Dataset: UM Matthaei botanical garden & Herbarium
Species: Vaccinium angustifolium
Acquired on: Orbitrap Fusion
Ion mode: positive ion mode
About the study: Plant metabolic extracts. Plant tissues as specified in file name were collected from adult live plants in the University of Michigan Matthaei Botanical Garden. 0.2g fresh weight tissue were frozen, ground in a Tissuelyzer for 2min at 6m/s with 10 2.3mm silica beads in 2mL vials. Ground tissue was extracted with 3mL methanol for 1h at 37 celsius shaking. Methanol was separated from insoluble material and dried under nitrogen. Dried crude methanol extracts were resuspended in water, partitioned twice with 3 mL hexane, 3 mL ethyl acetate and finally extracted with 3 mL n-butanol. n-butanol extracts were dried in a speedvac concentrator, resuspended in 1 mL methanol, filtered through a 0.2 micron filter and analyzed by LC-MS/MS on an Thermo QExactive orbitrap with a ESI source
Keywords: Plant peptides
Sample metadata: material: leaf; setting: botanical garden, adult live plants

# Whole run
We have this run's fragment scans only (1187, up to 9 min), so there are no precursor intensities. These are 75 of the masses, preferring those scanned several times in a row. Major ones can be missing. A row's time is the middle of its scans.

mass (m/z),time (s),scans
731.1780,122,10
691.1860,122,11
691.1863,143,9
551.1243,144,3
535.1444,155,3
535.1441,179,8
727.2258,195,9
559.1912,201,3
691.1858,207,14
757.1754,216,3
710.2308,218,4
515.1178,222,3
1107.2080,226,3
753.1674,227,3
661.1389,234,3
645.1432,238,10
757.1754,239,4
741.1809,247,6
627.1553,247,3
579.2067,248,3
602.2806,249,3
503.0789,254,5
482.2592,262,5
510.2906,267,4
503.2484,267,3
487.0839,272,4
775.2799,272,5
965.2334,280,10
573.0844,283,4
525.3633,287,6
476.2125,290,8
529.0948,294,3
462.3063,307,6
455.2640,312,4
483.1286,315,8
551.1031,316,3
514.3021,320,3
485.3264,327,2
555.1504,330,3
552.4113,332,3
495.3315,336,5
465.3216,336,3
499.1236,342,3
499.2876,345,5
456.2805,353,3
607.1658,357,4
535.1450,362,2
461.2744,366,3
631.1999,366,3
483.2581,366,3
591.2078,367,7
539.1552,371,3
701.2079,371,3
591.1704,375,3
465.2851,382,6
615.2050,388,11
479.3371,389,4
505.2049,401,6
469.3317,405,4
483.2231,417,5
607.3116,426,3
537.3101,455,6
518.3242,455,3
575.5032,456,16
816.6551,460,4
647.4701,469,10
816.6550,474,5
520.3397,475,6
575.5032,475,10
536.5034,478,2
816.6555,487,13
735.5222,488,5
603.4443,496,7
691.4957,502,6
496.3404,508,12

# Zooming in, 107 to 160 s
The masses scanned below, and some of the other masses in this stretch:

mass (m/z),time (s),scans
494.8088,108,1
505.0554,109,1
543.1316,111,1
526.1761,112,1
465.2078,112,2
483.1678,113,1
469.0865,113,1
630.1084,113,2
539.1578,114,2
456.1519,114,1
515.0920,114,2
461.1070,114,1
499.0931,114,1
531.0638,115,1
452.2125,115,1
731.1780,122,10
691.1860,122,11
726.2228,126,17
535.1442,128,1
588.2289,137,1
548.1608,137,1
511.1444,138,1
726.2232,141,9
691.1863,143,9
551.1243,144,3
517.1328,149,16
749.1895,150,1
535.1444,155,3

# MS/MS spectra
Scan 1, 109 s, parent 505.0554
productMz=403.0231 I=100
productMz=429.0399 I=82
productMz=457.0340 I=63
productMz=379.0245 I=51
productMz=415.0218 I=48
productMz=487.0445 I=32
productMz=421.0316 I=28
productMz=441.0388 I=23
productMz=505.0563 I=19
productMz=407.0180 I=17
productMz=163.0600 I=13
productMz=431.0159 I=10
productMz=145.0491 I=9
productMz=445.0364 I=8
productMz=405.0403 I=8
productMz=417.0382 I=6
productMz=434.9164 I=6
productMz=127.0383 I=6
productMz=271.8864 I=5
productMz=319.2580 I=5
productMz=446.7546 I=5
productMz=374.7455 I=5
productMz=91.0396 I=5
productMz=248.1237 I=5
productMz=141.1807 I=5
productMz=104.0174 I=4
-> Mass differences fit H2O to 487.0445, CH2O2 + H2O to 441.0388. Formula candidates: C27H14NaO9+, score 0.23. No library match.

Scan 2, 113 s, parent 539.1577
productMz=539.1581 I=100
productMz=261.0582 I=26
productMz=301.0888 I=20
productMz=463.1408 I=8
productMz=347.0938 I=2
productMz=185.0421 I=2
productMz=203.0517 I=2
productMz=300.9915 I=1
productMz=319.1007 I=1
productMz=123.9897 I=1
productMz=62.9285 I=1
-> Ion formula probably C19H32NaO16+. A better scan would help confirm this.
Assigned peaks: 185.0421: C6H10NaO5+; 261.0582: C8H14NaO8+; 301.0888: C11H18NaO8+; 319.1007: C11H20NaO9+; 347.0938: C12H20NaO10+; 463.1408: C17H28NaO13+ (loss of C2H4O3); 539.1581: precursor

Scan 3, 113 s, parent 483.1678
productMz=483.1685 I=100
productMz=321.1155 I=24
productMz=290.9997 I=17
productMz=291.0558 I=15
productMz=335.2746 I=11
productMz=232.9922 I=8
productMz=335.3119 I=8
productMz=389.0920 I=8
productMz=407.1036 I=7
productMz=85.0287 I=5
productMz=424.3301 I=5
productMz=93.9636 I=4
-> Mass differences fit C6H10O5 to 321.1155. Low-mass fragments fit 85.0287 C4H5O2+. No formula scored well. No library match.

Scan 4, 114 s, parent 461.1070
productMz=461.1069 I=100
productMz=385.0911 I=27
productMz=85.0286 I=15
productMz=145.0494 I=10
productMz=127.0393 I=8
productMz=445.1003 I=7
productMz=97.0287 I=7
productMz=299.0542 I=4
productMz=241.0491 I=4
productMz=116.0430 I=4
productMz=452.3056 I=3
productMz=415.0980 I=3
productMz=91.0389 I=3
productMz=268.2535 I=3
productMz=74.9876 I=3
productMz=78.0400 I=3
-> Ion formula probably C22H21O11+.
Assigned peaks: 85.0286: C4H5O2+; 91.0389: C3H7O3+; 97.0287: C5H5O2+; 127.0393: C6H7O3+; 145.0494: C6H9O4+; 241.0491: C14H9O4+; 299.0542: C16H11O6+; 385.0911: C20H17O8+ (loss of C2H4O3); 461.1069: precursor

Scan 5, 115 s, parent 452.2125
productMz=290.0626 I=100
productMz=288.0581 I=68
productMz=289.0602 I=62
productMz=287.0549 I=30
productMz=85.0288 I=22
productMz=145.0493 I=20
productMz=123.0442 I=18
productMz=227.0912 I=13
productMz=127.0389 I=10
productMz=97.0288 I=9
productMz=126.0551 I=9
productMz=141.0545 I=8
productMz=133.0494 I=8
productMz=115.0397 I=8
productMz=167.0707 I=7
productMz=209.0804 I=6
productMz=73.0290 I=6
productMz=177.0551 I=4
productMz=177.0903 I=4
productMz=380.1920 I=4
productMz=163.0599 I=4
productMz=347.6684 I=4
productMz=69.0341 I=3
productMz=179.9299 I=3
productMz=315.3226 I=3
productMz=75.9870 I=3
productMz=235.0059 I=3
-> Ion formula probably C19H34NO11+.
Assigned peaks: 73.0290: C3H5O2+; 85.0288: C4H5O2+; 97.0288: C5H5O2+; 115.0397: C5H7O3+; 123.0442: C7H7O2+; 127.0389: C6H7O3+; 133.0494: C5H9O4+; 141.0545: C7H9O3+; 145.0493: C6H9O4+; 167.0707: C9H11O3+; 177.0551: C10H9O3+; 209.0804: C11H13O4+; 227.0912: C11H15O5+; 288.0581: C7H14NO11+; 290.0626: C11H14O9+•

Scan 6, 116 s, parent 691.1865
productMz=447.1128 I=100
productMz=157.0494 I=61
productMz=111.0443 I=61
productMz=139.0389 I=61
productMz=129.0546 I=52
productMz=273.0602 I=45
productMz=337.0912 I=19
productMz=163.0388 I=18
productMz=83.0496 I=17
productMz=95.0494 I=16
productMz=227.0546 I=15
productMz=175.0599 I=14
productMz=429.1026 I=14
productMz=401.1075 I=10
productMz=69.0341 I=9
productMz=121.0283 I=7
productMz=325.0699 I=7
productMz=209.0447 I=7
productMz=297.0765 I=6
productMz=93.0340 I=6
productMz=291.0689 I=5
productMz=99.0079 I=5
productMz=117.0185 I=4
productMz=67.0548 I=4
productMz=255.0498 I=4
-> Ion formula probably C32H35O17+.
Assigned peaks: 69.0341: C4H5O+; 83.0496: C5H7O+; 93.0340: C6H5O+; 95.0494: C6H7O+; 99.0079: C4H3O3+; 111.0443: C6H7O2+; 117.0185: C4H5O4+; 121.0283: C7H5O2+; 129.0546: C6H9O3+; 139.0389: C7H7O3+; 157.0494: C7H9O4+; 163.0388: C9H7O3+; 175.0599: C7H11O5+; 209.0447: C10H9O5+; 227.0546: C10H11O6+; 273.0602: C11H13O8+; 297.0765: C17H13O5+; 325.0699: C18H13O6+; 337.0912: C16H17O8+; 401.1075: C17H21O11+; 429.1026: C18H21O12+; 447.1128: C18H23O13+

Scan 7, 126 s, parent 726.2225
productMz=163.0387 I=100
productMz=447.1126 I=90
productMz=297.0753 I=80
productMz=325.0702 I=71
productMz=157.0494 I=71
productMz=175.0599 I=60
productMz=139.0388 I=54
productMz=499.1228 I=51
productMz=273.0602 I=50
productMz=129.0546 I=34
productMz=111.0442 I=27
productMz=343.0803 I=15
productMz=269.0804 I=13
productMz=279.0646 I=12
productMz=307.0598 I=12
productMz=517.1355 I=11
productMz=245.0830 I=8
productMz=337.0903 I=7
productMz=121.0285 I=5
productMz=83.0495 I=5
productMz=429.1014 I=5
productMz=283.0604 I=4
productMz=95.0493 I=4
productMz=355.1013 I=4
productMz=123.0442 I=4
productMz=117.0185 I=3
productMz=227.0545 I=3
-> Likely formula C32H36O18 ([M+NH4]+, ion C32H40NO18+).
Assigned peaks: 83.0495: C5H7O+; 95.0493: C6H7O+; 111.0442: C6H7O2+; 121.0285: C7H5O2+; 129.0546: C6H9O3+; 139.0388: C7H7O3+; 157.0494: C7H9O4+; 163.0387: C9H7O3+; 175.0599: C7H11O5+; 269.0804: C16H13O4+; 273.0602: C11H13O8+; 279.0646: C17H11O4+; 283.0604: C16H11O5+; 297.0753: C17H13O5+; 307.0598: C18H11O5+; 325.0702: C18H13O6+; 343.0803: C18H15O7+; 429.1014: C18H21O12+; 447.1126: C18H23O13+; 499.1228: C25H23O11+; 517.1355: C25H25O12+
Ranked candidates for C32H36O18 [M+NH4]+: O=C(OC1CC(O)(C(=O)O)CC(O)C1O)C1C(C(=O)OC2CC(O)(C(=O)O)CC(O)C2O)C(c2ccc(O)c(O)c2)C1c1ccc(O)c(O)c1 17%; not listed 83%

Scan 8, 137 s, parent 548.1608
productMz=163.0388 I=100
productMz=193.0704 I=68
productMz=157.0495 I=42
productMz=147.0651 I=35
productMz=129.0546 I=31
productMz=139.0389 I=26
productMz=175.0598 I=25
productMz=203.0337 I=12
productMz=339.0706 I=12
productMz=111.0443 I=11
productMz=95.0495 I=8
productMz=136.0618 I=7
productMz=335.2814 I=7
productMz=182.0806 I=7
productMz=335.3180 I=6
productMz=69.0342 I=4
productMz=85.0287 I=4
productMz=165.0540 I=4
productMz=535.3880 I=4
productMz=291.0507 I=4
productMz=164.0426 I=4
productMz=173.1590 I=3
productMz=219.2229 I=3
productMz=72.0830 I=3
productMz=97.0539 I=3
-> The ion is C22H30NO15+.
Assigned peaks: 69.0342: C4H5O+; 85.0287: C4H5O2+; 95.0495: C6H7O+; 111.0443: C6H7O2+; 129.0546: C6H9O3+; 139.0389: C7H7O3+; 147.0651: C6H11O4+; 157.0495: C7H9O4+; 163.0388: C9H7O3+; 165.0540: C9H9O3+; 175.0598: C7H11O5+; 182.0806: C9H12NO3+; 193.0704: C7H13O6+; 203.0337: C11H7O4+; 339.0706: C15H15O9+

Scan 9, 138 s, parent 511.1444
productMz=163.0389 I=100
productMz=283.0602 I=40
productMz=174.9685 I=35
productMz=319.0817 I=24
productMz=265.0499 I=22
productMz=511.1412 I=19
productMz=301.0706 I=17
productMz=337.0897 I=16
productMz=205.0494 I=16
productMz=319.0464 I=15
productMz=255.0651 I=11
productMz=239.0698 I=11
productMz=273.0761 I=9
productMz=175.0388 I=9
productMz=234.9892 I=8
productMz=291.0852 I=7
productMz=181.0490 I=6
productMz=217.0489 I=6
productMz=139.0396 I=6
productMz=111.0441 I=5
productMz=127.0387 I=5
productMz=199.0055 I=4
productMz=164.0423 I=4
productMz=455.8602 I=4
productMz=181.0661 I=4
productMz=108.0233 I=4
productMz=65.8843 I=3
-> Ion formula probably C23H27O13+.
Assigned peaks: 111.0441: C6H7O2+; 127.0387: C6H7O3+; 139.0396: C7H7O3+; 163.0389: C9H7O3+; 175.0388: C10H7O3+; 181.0490: C9H9O4+; 181.0661: C13H9O+; 205.0494: C11H9O4+; 217.0489: C12H9O4+; 239.0698: C15H11O3+; 255.0651: C15H11O4+; 265.0499: C16H9O4+; 273.0761: C15H13O5+; 283.0602: C16H11O5+; 301.0706: C16H13O6+; 319.0464: C15H11O8+; 319.0817: C16H15O7+; 511.1412: precursor

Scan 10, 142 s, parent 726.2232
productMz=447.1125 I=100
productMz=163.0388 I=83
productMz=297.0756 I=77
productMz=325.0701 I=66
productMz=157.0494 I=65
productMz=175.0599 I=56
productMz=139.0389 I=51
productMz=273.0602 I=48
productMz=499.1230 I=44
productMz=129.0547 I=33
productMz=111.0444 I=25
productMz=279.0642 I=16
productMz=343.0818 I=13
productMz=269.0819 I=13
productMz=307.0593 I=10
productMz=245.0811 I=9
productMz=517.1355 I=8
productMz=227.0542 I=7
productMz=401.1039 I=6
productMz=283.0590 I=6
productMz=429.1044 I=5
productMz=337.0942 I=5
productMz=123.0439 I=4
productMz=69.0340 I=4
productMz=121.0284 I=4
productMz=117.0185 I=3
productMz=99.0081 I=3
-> Likely formula C32H36O18 ([M+NH4]+, ion C32H40NO18+).
Assigned peaks: 111.0444: C6H7O2+; 123.0439: C7H7O2+; 129.0547: C6H9O3+; 139.0389: C7H7O3+; 157.0494: C7H9O4+; 163.0388: C9H7O3+; 175.0599: C7H11O5+; 245.0811: C14H13O4+; 269.0819: C16H13O4+; 273.0602: C11H13O8+; 279.0642: C17H11O4+; 297.0756: C17H13O5+; 307.0593: C18H11O5+; 325.0701: C18H13O6+; 343.0818: C18H15O7+; 429.1044: C18H21O12+; 447.1125: C18H23O13+; 499.1230: C25H23O11+; 517.1355: C25H25O12+
Ranked candidates for C32H36O18 [M+NH4]+: O=C(OC1CC(O)(C(=O)O)CC(O)C1O)C1C(C(=O)OC2CC(O)(C(=O)O)CC(O)C2O)C(c2ccc(O)c(O)c2)C1c1ccc(O)c(O)c1 17%; not listed 83%

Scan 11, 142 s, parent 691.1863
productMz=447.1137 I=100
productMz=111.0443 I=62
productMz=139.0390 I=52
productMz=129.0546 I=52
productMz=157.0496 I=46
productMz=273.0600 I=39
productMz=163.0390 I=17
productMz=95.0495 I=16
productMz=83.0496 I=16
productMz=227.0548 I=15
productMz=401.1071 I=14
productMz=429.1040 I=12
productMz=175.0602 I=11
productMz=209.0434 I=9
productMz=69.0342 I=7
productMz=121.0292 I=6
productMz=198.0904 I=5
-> Ion formula probably C32H35O17+.
Assigned peaks: 69.0342: C4H5O+; 83.0496: C5H7O+; 95.0495: C6H7O+; 111.0443: C6H7O2+; 121.0292: C7H5O2+; 129.0546: C6H9O3+; 139.0390: C7H7O3+; 157.0496: C7H9O4+; 163.0390: C9H7O3+; 175.0602: C7H11O5+; 227.0548: C10H11O6+; 273.0600: C11H13O8+; 401.1071: C17H21O11+; 429.1040: C18H21O12+; 447.1137: C18H23O13+

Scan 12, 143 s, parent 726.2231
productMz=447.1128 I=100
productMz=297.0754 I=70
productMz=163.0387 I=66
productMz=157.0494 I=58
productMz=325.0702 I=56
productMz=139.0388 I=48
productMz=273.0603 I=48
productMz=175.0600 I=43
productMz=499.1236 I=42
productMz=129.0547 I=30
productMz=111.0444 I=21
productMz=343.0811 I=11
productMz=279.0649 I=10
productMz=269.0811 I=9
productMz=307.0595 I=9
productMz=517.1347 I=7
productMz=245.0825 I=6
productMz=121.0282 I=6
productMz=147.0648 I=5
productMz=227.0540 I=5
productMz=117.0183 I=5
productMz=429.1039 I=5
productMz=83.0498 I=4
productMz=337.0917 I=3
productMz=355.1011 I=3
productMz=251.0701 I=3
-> Likely formula C32H36O18 ([M+NH4]+, ion C32H40NO18+).
Assigned peaks: 83.0498: C5H7O+; 111.0444: C6H7O2+; 117.0183: C4H5O4+; 121.0282: C7H5O2+; 129.0547: C6H9O3+; 139.0388: C7H7O3+; 147.0648: C6H11O4+; 157.0494: C7H9O4+; 163.0387: C9H7O3+; 175.0600: C7H11O5+; 245.0825: C14H13O4+; 269.0811: C16H13O4+; 273.0603: C11H13O8+; 279.0649: C17H11O4+; 297.0754: C17H13O5+; 307.0595: C18H11O5+; 325.0702: C18H13O6+; 343.0811: C18H15O7+; 429.1039: C18H21O12+; 447.1128: C18H23O13+; 499.1236: C25H23O11+; 517.1347: C25H25O12+
Ranked candidates for C32H36O18 [M+NH4]+: O=C(OC1CC(O)(C(=O)O)CC(O)C1O)C1C(C(=O)OC2CC(O)(C(=O)O)CC(O)C2O)C(c2ccc(O)c(O)c2)C1c1ccc(O)c(O)c1 17%; not listed 83%

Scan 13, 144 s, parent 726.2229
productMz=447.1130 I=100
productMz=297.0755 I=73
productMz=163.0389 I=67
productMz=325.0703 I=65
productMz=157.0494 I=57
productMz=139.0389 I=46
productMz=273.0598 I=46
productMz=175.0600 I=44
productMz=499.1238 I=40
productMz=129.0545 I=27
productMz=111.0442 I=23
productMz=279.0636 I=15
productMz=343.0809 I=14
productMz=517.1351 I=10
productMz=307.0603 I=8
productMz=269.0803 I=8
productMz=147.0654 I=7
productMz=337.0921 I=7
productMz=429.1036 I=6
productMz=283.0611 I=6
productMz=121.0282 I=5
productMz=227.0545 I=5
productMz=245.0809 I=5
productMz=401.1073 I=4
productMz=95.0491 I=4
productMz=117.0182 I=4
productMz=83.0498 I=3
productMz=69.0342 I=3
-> Likely formula C32H36O18 ([M+NH4]+, ion C32H40NO18+).
Assigned peaks: 111.0442: C6H7O2+; 121.0282: C7H5O2+; 129.0545: C6H9O3+; 139.0389: C7H7O3+; 147.0654: C6H11O4+; 157.0494: C7H9O4+; 163.0389: C9H7O3+; 175.0600: C7H11O5+; 227.0545: C10H11O6+; 245.0809: C14H13O4+; 269.0803: C16H13O4+; 273.0598: C11H13O8+; 283.0611: C16H11O5+; 297.0755: C17H13O5+; 307.0603: C18H11O5+; 325.0703: C18H13O6+; 337.0921: C16H17O8+; 343.0809: C18H15O7+; 401.1073: C17H21O11+; 429.1036: C18H21O12+; 447.1130: C18H23O13+; 499.1238: C25H23O11+; 517.1351: C25H25O12+
Ranked candidates for C32H36O18 [M+NH4]+: O=C(OC1CC(O)(C(=O)O)CC(O)C1O)C1C(C(=O)OC2CC(O)(C(=O)O)CC(O)C2O)C(c2ccc(O)c(O)c2)C1c1ccc(O)c(O)c1 17%; not listed 83%

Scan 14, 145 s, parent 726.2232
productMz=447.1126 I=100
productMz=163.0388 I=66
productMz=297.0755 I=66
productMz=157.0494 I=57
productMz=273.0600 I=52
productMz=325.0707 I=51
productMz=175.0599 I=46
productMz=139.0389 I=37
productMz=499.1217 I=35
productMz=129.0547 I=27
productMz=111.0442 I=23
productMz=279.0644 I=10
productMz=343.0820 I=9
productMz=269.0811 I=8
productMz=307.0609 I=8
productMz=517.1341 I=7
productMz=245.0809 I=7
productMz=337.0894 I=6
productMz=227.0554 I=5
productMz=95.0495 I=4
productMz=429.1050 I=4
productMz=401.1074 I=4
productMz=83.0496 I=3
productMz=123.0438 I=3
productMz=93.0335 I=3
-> Likely formula C32H36O18 ([M+NH4]+, ion C32H40NO18+).
Assigned peaks: 95.0495: C6H7O+; 111.0442: C6H7O2+; 129.0547: C6H9O3+; 139.0389: C7H7O3+; 157.0494: C7H9O4+; 163.0388: C9H7O3+; 175.0599: C7H11O5+; 227.0554: C10H11O6+; 245.0809: C14H13O4+; 269.0811: C16H13O4+; 273.0600: C11H13O8+; 279.0644: C17H11O4+; 297.0755: C17H13O5+; 307.0609: C18H11O5+; 325.0707: C18H13O6+; 343.0820: C18H15O7+; 429.1050: C18H21O12+; 447.1126: C18H23O13+; 517.1341: C25H25O12+
Ranked candidates for C32H36O18 [M+NH4]+: O=C(OC1CC(O)(C(=O)O)CC(O)C1O)C1C(C(=O)OC2CC(O)(C(=O)O)CC(O)C2O)C(c2ccc(O)c(O)c2)C1c1ccc(O)c(O)c1 17%; not listed 83%

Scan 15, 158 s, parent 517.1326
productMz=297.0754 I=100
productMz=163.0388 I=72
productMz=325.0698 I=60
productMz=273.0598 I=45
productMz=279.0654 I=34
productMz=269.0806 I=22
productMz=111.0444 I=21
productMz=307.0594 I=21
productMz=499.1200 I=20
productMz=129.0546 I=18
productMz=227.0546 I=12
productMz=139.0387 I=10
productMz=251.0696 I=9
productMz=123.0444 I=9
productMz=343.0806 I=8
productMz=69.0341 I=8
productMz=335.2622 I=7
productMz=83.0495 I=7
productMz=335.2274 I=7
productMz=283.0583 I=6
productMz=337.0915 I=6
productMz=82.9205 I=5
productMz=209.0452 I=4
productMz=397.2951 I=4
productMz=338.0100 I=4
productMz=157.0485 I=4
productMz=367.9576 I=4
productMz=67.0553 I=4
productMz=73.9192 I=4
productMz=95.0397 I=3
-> Tentatively Isochlorogenic acid A, O=C(C=Cc1ccc(O)c(O)c1)OC1CC(O)(C(=O)O)CC(OC(=O)C=Cc2ccc(O)c(O)c2)C1O or a related isomer (C25H24O12, [M+H]+).
Assigned peaks: 69.0341: C4H5O+; 83.0495: C5H7O+; 111.0444: C6H7O2+; 123.0444: C7H7O2+; 129.0546: C6H9O3+; 139.0387: C7H7O3+; 163.0388: C9H7O3+; 209.0452: C10H9O5+; 227.0546: C10H11O6+; 251.0696: C16H11O3+; 269.0806: C16H13O4+; 273.0598: C11H13O8+; 279.0654: C17H11O4+; 297.0754: C17H13O5+; 307.0594: C18H11O5+; 325.0698: C18H13O6+; 337.0915: C16H17O8+; 343.0806: C18H15O7+

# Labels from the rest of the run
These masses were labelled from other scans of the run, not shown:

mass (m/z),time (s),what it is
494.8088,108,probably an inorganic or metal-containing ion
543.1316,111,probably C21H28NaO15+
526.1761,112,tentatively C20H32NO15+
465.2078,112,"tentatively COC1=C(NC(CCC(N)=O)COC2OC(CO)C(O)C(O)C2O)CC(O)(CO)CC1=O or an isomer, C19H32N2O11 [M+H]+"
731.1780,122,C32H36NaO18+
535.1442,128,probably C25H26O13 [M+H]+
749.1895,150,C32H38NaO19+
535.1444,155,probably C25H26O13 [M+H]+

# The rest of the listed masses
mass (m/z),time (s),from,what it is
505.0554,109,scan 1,unassigned
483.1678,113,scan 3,unassigned
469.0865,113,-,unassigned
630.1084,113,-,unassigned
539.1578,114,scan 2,tentatively C19H32NaO16+
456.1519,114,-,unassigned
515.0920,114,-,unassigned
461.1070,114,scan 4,tentatively C22H21O11+
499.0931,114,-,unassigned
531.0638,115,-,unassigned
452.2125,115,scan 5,tentatively C19H34NO11+
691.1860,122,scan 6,tentatively C32H35O17+
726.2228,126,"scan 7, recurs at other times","probably C32H36O18 [M+NH4]+ (perhaps background, or a peak's tail)"
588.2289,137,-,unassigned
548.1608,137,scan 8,C22H30NO15+
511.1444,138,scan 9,tentatively C23H27O13+
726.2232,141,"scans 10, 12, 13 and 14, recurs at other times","probably C32H36O18 [M+NH4]+ (perhaps background, or a peak's tail)"
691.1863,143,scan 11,tentatively C32H35O17+
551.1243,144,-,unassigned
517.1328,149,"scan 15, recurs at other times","tentatively Isochlorogenic acid A or an isomer, C25H24O12 [M+H]+ (perhaps background, or a peak's tail)"